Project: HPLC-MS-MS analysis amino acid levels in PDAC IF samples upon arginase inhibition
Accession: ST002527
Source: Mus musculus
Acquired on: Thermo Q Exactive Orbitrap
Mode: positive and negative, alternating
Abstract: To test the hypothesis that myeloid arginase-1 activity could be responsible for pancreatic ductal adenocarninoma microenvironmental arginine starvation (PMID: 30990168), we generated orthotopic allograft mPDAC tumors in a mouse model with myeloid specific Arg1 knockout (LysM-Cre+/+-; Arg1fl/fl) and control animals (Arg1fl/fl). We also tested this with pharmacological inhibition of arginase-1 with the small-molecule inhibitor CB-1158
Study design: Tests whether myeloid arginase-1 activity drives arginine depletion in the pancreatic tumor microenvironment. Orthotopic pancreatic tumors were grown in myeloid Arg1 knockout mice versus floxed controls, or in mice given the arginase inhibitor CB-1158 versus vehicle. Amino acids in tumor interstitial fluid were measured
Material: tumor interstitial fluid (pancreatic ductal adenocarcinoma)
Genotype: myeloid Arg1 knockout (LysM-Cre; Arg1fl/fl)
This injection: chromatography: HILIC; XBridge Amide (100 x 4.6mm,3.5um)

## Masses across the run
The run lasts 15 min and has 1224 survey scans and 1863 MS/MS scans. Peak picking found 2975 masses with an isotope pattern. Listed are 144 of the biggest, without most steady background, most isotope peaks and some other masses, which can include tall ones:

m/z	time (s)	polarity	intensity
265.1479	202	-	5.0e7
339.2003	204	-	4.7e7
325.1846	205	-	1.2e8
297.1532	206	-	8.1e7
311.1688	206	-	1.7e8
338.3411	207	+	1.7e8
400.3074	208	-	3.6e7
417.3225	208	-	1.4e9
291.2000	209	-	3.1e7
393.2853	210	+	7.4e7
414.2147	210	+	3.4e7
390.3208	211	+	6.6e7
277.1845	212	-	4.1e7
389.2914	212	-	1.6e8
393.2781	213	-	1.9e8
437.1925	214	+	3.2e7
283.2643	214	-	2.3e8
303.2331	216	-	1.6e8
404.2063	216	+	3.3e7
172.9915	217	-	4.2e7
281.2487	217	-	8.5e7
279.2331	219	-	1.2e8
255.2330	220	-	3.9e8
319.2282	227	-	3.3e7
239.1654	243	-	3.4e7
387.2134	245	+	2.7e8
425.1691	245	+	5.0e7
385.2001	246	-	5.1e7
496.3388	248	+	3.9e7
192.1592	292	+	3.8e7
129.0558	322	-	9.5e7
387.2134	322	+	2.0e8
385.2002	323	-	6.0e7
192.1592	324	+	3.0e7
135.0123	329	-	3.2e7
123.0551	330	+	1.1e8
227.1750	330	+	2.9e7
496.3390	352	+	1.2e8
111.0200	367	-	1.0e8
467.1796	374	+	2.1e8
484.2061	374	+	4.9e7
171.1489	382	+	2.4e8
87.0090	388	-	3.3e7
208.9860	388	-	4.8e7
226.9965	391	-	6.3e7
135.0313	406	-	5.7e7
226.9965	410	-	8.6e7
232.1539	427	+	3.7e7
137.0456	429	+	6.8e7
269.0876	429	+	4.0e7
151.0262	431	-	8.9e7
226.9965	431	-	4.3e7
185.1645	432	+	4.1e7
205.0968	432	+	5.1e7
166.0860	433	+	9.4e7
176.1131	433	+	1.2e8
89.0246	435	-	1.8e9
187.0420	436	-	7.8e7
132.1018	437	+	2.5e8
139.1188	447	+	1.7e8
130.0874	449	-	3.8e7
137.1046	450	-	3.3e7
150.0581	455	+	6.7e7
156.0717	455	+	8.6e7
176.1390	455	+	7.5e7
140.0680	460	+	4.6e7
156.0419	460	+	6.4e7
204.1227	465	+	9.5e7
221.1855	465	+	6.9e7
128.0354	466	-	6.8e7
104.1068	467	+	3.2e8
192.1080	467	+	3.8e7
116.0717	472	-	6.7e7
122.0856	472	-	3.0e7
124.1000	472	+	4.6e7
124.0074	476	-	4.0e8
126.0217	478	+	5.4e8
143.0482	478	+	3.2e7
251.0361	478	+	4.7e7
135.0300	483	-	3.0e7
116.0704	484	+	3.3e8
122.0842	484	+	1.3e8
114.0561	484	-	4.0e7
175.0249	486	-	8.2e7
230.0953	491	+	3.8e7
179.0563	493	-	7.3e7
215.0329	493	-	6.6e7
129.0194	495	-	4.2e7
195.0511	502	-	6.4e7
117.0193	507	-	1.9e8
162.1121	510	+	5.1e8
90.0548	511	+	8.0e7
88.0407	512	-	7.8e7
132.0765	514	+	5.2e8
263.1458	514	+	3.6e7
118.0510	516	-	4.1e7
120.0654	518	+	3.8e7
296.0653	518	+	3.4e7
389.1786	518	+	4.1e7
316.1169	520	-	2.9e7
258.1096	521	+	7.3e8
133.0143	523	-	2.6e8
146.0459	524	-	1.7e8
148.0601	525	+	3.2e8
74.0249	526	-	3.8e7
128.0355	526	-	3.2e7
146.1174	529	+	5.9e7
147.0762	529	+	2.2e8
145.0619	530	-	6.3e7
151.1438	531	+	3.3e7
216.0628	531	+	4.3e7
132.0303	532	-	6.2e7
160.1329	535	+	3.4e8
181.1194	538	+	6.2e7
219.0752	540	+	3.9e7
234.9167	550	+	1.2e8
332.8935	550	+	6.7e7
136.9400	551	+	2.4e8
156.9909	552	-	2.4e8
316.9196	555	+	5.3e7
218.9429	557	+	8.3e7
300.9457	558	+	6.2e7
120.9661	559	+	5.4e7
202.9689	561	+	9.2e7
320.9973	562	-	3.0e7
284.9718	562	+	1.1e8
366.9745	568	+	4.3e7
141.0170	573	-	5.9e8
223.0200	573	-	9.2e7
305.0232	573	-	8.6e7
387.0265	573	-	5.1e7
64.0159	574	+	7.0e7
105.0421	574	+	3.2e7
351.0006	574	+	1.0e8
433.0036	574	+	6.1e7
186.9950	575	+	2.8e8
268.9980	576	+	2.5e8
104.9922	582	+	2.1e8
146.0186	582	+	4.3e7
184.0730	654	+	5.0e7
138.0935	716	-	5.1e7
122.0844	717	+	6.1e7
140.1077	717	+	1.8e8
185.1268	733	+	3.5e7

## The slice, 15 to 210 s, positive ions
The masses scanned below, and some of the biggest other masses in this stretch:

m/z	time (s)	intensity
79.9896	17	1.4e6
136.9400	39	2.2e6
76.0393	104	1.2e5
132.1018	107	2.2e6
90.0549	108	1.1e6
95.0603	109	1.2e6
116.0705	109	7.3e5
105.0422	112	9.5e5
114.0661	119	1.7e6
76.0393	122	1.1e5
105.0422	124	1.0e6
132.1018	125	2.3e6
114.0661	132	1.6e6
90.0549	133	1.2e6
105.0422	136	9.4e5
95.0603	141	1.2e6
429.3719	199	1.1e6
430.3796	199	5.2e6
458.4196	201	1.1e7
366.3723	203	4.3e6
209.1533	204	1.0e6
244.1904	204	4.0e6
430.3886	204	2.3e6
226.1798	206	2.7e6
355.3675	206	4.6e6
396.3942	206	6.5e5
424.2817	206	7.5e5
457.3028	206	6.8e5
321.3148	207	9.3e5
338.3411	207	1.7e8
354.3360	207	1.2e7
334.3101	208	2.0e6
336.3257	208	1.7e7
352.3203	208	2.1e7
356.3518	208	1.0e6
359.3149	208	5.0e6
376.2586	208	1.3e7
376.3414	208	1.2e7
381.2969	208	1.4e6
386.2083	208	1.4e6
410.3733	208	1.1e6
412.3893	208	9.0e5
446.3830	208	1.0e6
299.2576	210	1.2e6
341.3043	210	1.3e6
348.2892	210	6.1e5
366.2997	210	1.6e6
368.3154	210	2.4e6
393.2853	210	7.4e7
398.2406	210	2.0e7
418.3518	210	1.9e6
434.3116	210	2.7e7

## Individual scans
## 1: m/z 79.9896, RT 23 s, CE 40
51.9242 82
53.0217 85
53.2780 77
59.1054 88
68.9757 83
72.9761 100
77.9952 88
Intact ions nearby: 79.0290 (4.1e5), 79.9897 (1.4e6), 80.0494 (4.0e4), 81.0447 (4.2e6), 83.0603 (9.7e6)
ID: Likely inorganic or metal-containing ion. Estimated probability 0.65.

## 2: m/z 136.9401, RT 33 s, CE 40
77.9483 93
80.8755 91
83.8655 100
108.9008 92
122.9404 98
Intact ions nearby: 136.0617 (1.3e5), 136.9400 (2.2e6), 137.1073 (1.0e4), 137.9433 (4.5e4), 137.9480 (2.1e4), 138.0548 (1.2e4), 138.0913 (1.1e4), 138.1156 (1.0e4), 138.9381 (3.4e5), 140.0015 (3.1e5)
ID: Likely inorganic or metal-containing ion. Estimated probability 0.65.

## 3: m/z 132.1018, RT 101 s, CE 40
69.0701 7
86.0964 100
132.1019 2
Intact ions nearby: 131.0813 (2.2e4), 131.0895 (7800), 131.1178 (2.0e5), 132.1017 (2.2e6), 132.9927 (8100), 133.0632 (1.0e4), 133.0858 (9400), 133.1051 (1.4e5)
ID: Tentatively Isoleucine, CCC(C)C(N)C(=O)O or a related isomer (C6H13NO2, [M+H]+). Estimated probability 0.53.
Chance of each structure for C6H13NO2 [M+H]+:
0.32 Isoleucine, CCC(C)C(N)C(=O)O
0.09 Leucine, CC(C)CC(N)C(=O)O
0.03 Norleucine, CCCCC(N)C(=O)O
0.56 none of these
Peaks:
m/z 132.1019 C6H14NO2+ precursor
m/z 86.0964 C5H12N+ (loss of CH2O2)
m/z 69.0701 C5H9+ (loss of CH5NO2)

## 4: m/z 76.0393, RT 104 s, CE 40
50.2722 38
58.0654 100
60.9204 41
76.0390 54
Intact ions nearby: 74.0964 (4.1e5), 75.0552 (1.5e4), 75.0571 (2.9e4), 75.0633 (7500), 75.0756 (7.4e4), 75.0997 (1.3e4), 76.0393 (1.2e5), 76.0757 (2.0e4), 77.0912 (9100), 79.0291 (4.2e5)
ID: Ion formula probably C2H6NO2+. A better scan would help confirm this. Some main peaks are unassigned, so the spectrum may be mixed.

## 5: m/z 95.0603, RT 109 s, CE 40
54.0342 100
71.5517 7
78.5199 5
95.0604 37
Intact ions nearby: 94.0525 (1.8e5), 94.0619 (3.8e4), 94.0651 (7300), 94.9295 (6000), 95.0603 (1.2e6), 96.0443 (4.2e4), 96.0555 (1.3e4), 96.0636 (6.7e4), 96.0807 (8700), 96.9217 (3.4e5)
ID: Composition C5H7N2+; not identified further. A better scan would help confirm this. Estimated probability 0.97.
Peaks:
m/z 95.0604 C5H7N2+ precursor
m/z 54.0342 C3H4N+ (loss of C2H3N)

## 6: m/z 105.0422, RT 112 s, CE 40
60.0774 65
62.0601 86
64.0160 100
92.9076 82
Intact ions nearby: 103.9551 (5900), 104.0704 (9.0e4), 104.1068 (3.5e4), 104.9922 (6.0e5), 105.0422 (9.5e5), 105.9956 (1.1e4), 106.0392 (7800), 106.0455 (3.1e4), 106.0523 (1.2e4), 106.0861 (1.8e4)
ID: Ion formula probably C4H6N2Na+. Some main peaks are unassigned, so the spectrum may be mixed.

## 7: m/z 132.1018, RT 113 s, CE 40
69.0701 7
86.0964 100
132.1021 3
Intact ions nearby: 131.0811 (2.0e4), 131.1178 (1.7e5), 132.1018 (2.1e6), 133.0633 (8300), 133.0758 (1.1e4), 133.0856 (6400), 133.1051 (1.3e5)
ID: Tentatively Isoleucine, CCC(C)C(N)C(=O)O or a related isomer (C6H13NO2, [M+H]+). Estimated probability 0.53.
Chance of each structure for C6H13NO2 [M+H]+:
0.32 Isoleucine, CCC(C)C(N)C(=O)O
0.09 Leucine, CC(C)CC(N)C(=O)O
0.03 Norleucine, CCCCC(N)C(=O)O
0.56 none of these
Peaks:
m/z 132.1021 C6H14NO2+ precursor
m/z 86.0964 C5H12N+ (loss of CH2O2)
m/z 69.0701 C5H9+ (loss of CH5NO2)

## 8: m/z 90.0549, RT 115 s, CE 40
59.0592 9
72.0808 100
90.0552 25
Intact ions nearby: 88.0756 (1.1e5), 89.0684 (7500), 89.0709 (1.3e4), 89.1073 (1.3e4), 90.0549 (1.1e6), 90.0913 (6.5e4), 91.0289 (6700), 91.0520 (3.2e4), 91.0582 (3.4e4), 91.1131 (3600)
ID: Composition C3H8NO2+; not identified further. A better scan would help confirm this. Some main peaks are unassigned, so the spectrum may be mixed.

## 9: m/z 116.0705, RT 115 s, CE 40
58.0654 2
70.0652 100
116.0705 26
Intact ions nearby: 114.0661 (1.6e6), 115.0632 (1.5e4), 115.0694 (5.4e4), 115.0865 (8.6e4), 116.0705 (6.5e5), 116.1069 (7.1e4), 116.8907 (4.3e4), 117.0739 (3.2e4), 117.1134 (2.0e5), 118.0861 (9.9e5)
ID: Tentatively Proline, O=C(O)C1CCCN1 (C5H9NO2, [M+H]+). Estimated probability 0.59.
Chance of each structure for C5H9NO2 [M+H]+:
0.59 Proline, O=C(O)C1CCCN1
0.41 none of these
Peaks:
m/z 116.0705 C5H10NO2+ precursor
m/z 70.0652 C4H8N+ (loss of CH2O2)

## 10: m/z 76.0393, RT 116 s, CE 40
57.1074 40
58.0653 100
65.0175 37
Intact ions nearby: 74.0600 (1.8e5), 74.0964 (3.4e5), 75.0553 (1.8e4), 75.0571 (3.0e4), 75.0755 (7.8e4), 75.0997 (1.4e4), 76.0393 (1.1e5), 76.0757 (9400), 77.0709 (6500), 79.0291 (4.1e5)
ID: Ion formula probably C2H6NO2+. A better scan would help confirm this. Some main peaks are unassigned, so the spectrum may be mixed.

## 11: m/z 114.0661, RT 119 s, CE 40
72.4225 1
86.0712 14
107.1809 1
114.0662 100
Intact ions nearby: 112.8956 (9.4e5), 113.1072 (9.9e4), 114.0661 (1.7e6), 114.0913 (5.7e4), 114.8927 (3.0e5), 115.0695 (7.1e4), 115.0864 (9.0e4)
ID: Ion C4H8N3O+, likely [M+H]+ of C4H7N3O; structure open. A better scan would help confirm this. Estimated probability 0.78.
Chance of each structure for C4H7N3O [M+H]+:
0.25 Creatinine, CN1CC(=O)NC1=N
0.75 none of these
Peaks:
m/z 114.0662 C4H8N3O+ precursor
m/z 86.0712 C3H8N3+ (loss of CO)

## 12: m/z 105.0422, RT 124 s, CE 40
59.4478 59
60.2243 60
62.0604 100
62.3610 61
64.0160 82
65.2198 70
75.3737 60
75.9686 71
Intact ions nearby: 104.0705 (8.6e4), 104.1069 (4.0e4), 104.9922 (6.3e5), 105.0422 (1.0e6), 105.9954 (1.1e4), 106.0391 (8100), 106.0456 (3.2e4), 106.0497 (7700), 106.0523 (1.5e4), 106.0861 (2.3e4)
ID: Ion formula probably C4H6N2Na+. Some main peaks are unassigned, so the spectrum may be mixed.

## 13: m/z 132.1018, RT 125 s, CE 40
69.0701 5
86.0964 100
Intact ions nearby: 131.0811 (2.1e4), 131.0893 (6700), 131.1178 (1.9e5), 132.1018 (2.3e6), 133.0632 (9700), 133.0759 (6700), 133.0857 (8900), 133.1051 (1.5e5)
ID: Tentatively Isoleucine, CCC(C)C(N)C(=O)O or a related isomer (C6H13NO2, [M+H]+). Estimated probability 0.53.
Chance of each structure for C6H13NO2 [M+H]+:
0.32 Isoleucine, CCC(C)C(N)C(=O)O
0.09 Leucine, CC(C)CC(N)C(=O)O
0.03 Norleucine, CCCCC(N)C(=O)O
0.56 none of these
Peaks:
m/z 86.0964 C5H12N+ (loss of CH2O2)
m/z 69.0701 C5H9+ (loss of CH5NO2)

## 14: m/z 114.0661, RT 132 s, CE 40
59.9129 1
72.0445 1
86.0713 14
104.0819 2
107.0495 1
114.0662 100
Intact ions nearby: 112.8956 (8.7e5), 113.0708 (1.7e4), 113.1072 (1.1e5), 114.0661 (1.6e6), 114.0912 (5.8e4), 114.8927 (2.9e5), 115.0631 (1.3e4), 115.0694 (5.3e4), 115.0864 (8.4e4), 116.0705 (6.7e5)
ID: [M+H]+ of C4H7N3O, probably Creatinine, CN1CC(=O)NC1=N. Estimated probability 0.71.
Chance of each structure:
0.71 Creatinine, CN1CC(=O)NC1=N as [M+H]+
0.05 Creatine, CN(CC(=O)O)C(=N)N as [M+H-H2O]+
0.24 none of these
Peaks:
m/z 114.0662 C4H8N3O+ precursor
m/z 86.0713 C3H8N3+ (loss of CO)
m/z 72.0445 C3H6NO+ (loss of CH2N2)

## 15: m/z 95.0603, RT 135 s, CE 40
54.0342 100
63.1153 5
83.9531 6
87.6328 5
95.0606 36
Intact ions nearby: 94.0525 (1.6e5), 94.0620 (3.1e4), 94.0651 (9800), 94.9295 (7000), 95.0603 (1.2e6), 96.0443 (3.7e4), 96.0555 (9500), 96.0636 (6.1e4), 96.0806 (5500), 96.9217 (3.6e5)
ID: Composition C5H7N2+; not identified further. Estimated probability 0.99.
Peaks:
m/z 95.0606 C5H7N2+ precursor
m/z 54.0342 C3H4N+ (loss of C2H3N)

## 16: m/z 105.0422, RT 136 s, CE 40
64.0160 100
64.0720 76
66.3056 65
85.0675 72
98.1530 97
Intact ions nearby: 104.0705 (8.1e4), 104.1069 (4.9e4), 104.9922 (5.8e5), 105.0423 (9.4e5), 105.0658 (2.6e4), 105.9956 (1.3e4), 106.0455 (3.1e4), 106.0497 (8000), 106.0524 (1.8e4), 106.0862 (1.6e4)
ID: Ion formula probably C4H6N2Na+. Some main peaks are unassigned, so the spectrum may be mixed.

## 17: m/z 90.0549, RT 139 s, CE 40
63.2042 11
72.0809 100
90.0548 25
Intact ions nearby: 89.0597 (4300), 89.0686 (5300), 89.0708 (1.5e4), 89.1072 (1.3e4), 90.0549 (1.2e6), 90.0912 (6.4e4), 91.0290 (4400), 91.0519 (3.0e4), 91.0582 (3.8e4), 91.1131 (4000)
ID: Composition C3H8NO2+; not identified further. A better scan would help confirm this. Some main peaks are unassigned, so the spectrum may be mixed.

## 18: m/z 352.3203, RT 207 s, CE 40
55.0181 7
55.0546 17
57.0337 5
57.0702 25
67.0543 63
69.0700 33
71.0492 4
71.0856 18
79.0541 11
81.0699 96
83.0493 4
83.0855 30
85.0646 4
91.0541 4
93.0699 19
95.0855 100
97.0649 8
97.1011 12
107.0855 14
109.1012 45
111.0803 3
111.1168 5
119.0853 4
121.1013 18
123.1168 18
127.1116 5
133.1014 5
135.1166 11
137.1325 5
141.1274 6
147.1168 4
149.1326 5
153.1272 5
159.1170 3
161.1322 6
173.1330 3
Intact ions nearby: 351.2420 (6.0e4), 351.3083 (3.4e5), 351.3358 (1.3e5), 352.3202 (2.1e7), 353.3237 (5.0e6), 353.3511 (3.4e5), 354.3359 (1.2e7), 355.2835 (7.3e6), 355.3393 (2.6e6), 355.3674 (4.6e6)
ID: Ion C22H42NO2+, likely [M+NH4]+ of C22H38O2; structure open. Estimated probability 0.89.
Peaks:
m/z 161.1322 C12H17+
m/z 153.1272 C10H17O+
m/z 149.1326 C11H17+
m/z 141.1274 C9H17O+
m/z 137.1325 C10H17+
m/z 135.1166 C10H15+
m/z 133.1014 C10H13+
m/z 127.1116 C8H15O+
m/z 123.1168 C9H15+
m/z 121.1013 C9H13+
m/z 111.1168 C8H15+
m/z 109.1012 C8H13+
m/z 107.0855 C8H11+
m/z 97.1011 C7H13+
m/z 97.0649 C6H9O+
m/z 95.0855 C7H11+
m/z 93.0699 C7H9+
m/z 83.0855 C6H11+
m/z 81.0699 C6H9+
m/z 79.0541 C6H7+
m/z 71.0856 C5H11+
m/z 69.0700 C5H9+
m/z 67.0543 C5H7+
m/z 57.0702 C4H9+
m/z 57.0337 C3H5O+
m/z 55.0546 C4H7+
m/z 55.0181 C3H3O+

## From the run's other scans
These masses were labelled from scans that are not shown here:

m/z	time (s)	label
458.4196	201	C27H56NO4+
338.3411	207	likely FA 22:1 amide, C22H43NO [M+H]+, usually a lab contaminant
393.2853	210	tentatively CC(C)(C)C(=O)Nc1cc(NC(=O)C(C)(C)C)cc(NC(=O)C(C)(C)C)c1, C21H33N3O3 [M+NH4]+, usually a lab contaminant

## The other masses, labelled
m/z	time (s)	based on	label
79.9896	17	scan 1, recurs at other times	probably an inorganic or metal-containing ion (perhaps background, or a peak's tail)
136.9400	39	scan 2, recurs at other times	probably an inorganic or metal-containing ion (perhaps background, or a peak's tail)
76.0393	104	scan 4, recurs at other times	tentatively C2H6NO2+ (the spectrum may be mixed) (perhaps background, or a peak's tail)
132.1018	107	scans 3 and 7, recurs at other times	tentatively Isoleucine or an isomer, C6H13NO2 [M+H]+ (perhaps background, or a peak's tail)
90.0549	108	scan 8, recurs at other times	probably C3H8NO2+ (the spectrum may be mixed) (perhaps background, or a peak's tail)
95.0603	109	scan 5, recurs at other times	probably C5H7N2+ (perhaps background, or a peak's tail)
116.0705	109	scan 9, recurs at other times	tentatively Proline, C5H9NO2 [M+H]+ (perhaps background, or a peak's tail)
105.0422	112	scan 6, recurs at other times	tentatively C4H6N2Na+ (the spectrum may be mixed) (perhaps background, or a peak's tail)
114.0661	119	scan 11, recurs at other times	probably C4H7N3O [M+H]+ (perhaps background, or a peak's tail)
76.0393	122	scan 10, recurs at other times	tentatively C2H6NO2+ (the spectrum may be mixed) (perhaps background, or a peak's tail)
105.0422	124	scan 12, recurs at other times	tentatively C4H6N2Na+ (the spectrum may be mixed) (perhaps background, or a peak's tail)
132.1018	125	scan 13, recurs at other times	tentatively Isoleucine or an isomer, C6H13NO2 [M+H]+ (perhaps background, or a peak's tail)
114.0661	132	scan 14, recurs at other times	likely Creatinine, C4H7N3O [M+H]+ (perhaps background, or a peak's tail)
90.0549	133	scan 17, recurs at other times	probably C3H8NO2+ (the spectrum may be mixed) (perhaps background, or a peak's tail)
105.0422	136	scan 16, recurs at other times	tentatively C4H6N2Na+ (the spectrum may be mixed) (perhaps background, or a peak's tail)
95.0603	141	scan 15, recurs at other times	C5H7N2+ (perhaps background, or a peak's tail)
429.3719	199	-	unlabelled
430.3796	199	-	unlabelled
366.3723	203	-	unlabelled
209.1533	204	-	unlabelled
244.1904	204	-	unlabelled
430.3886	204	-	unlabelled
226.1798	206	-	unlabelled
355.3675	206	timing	probably [M+NH4]+ of the molecule that gives 338.3411 (likely FA 22:1 amide), usually a lab contaminant
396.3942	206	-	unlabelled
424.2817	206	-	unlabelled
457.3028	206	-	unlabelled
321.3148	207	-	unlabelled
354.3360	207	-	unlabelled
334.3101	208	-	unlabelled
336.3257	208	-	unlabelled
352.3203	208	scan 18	probably C22H38O2 [M+NH4]+
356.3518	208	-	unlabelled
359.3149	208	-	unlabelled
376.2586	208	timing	probably [M+H]+ of the molecule that gives 393.2853 (C21H33N3O3), usually a lab contaminant
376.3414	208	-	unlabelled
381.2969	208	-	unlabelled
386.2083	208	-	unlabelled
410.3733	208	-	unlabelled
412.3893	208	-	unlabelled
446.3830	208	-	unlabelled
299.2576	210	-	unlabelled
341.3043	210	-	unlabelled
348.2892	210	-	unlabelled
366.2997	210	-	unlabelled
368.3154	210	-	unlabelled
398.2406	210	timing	probably [M+Na]+ of the molecule that gives 393.2853 (C21H33N3O3), usually a lab contaminant
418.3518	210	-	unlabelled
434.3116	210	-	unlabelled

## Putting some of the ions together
- At 207 s, 2 masses probably come from one molecule, likely FA 22:1 amide (C22H43NO), usually a lab contaminant: 338.3411 [M+H]+ and 355.3675 [M+NH4]+.
- At 210 s, 3 masses probably come from one molecule, tentatively CC(C)(C)C(=O)Nc1cc(NC(=O)C(C)(C)C)cc(NC(=O)C(C)(C)C)c1 (C21H33N3O3), usually a lab contaminant: 393.2853 [M+NH4]+, 376.2586 [M+H]+ and 398.2406 [M+Na]+.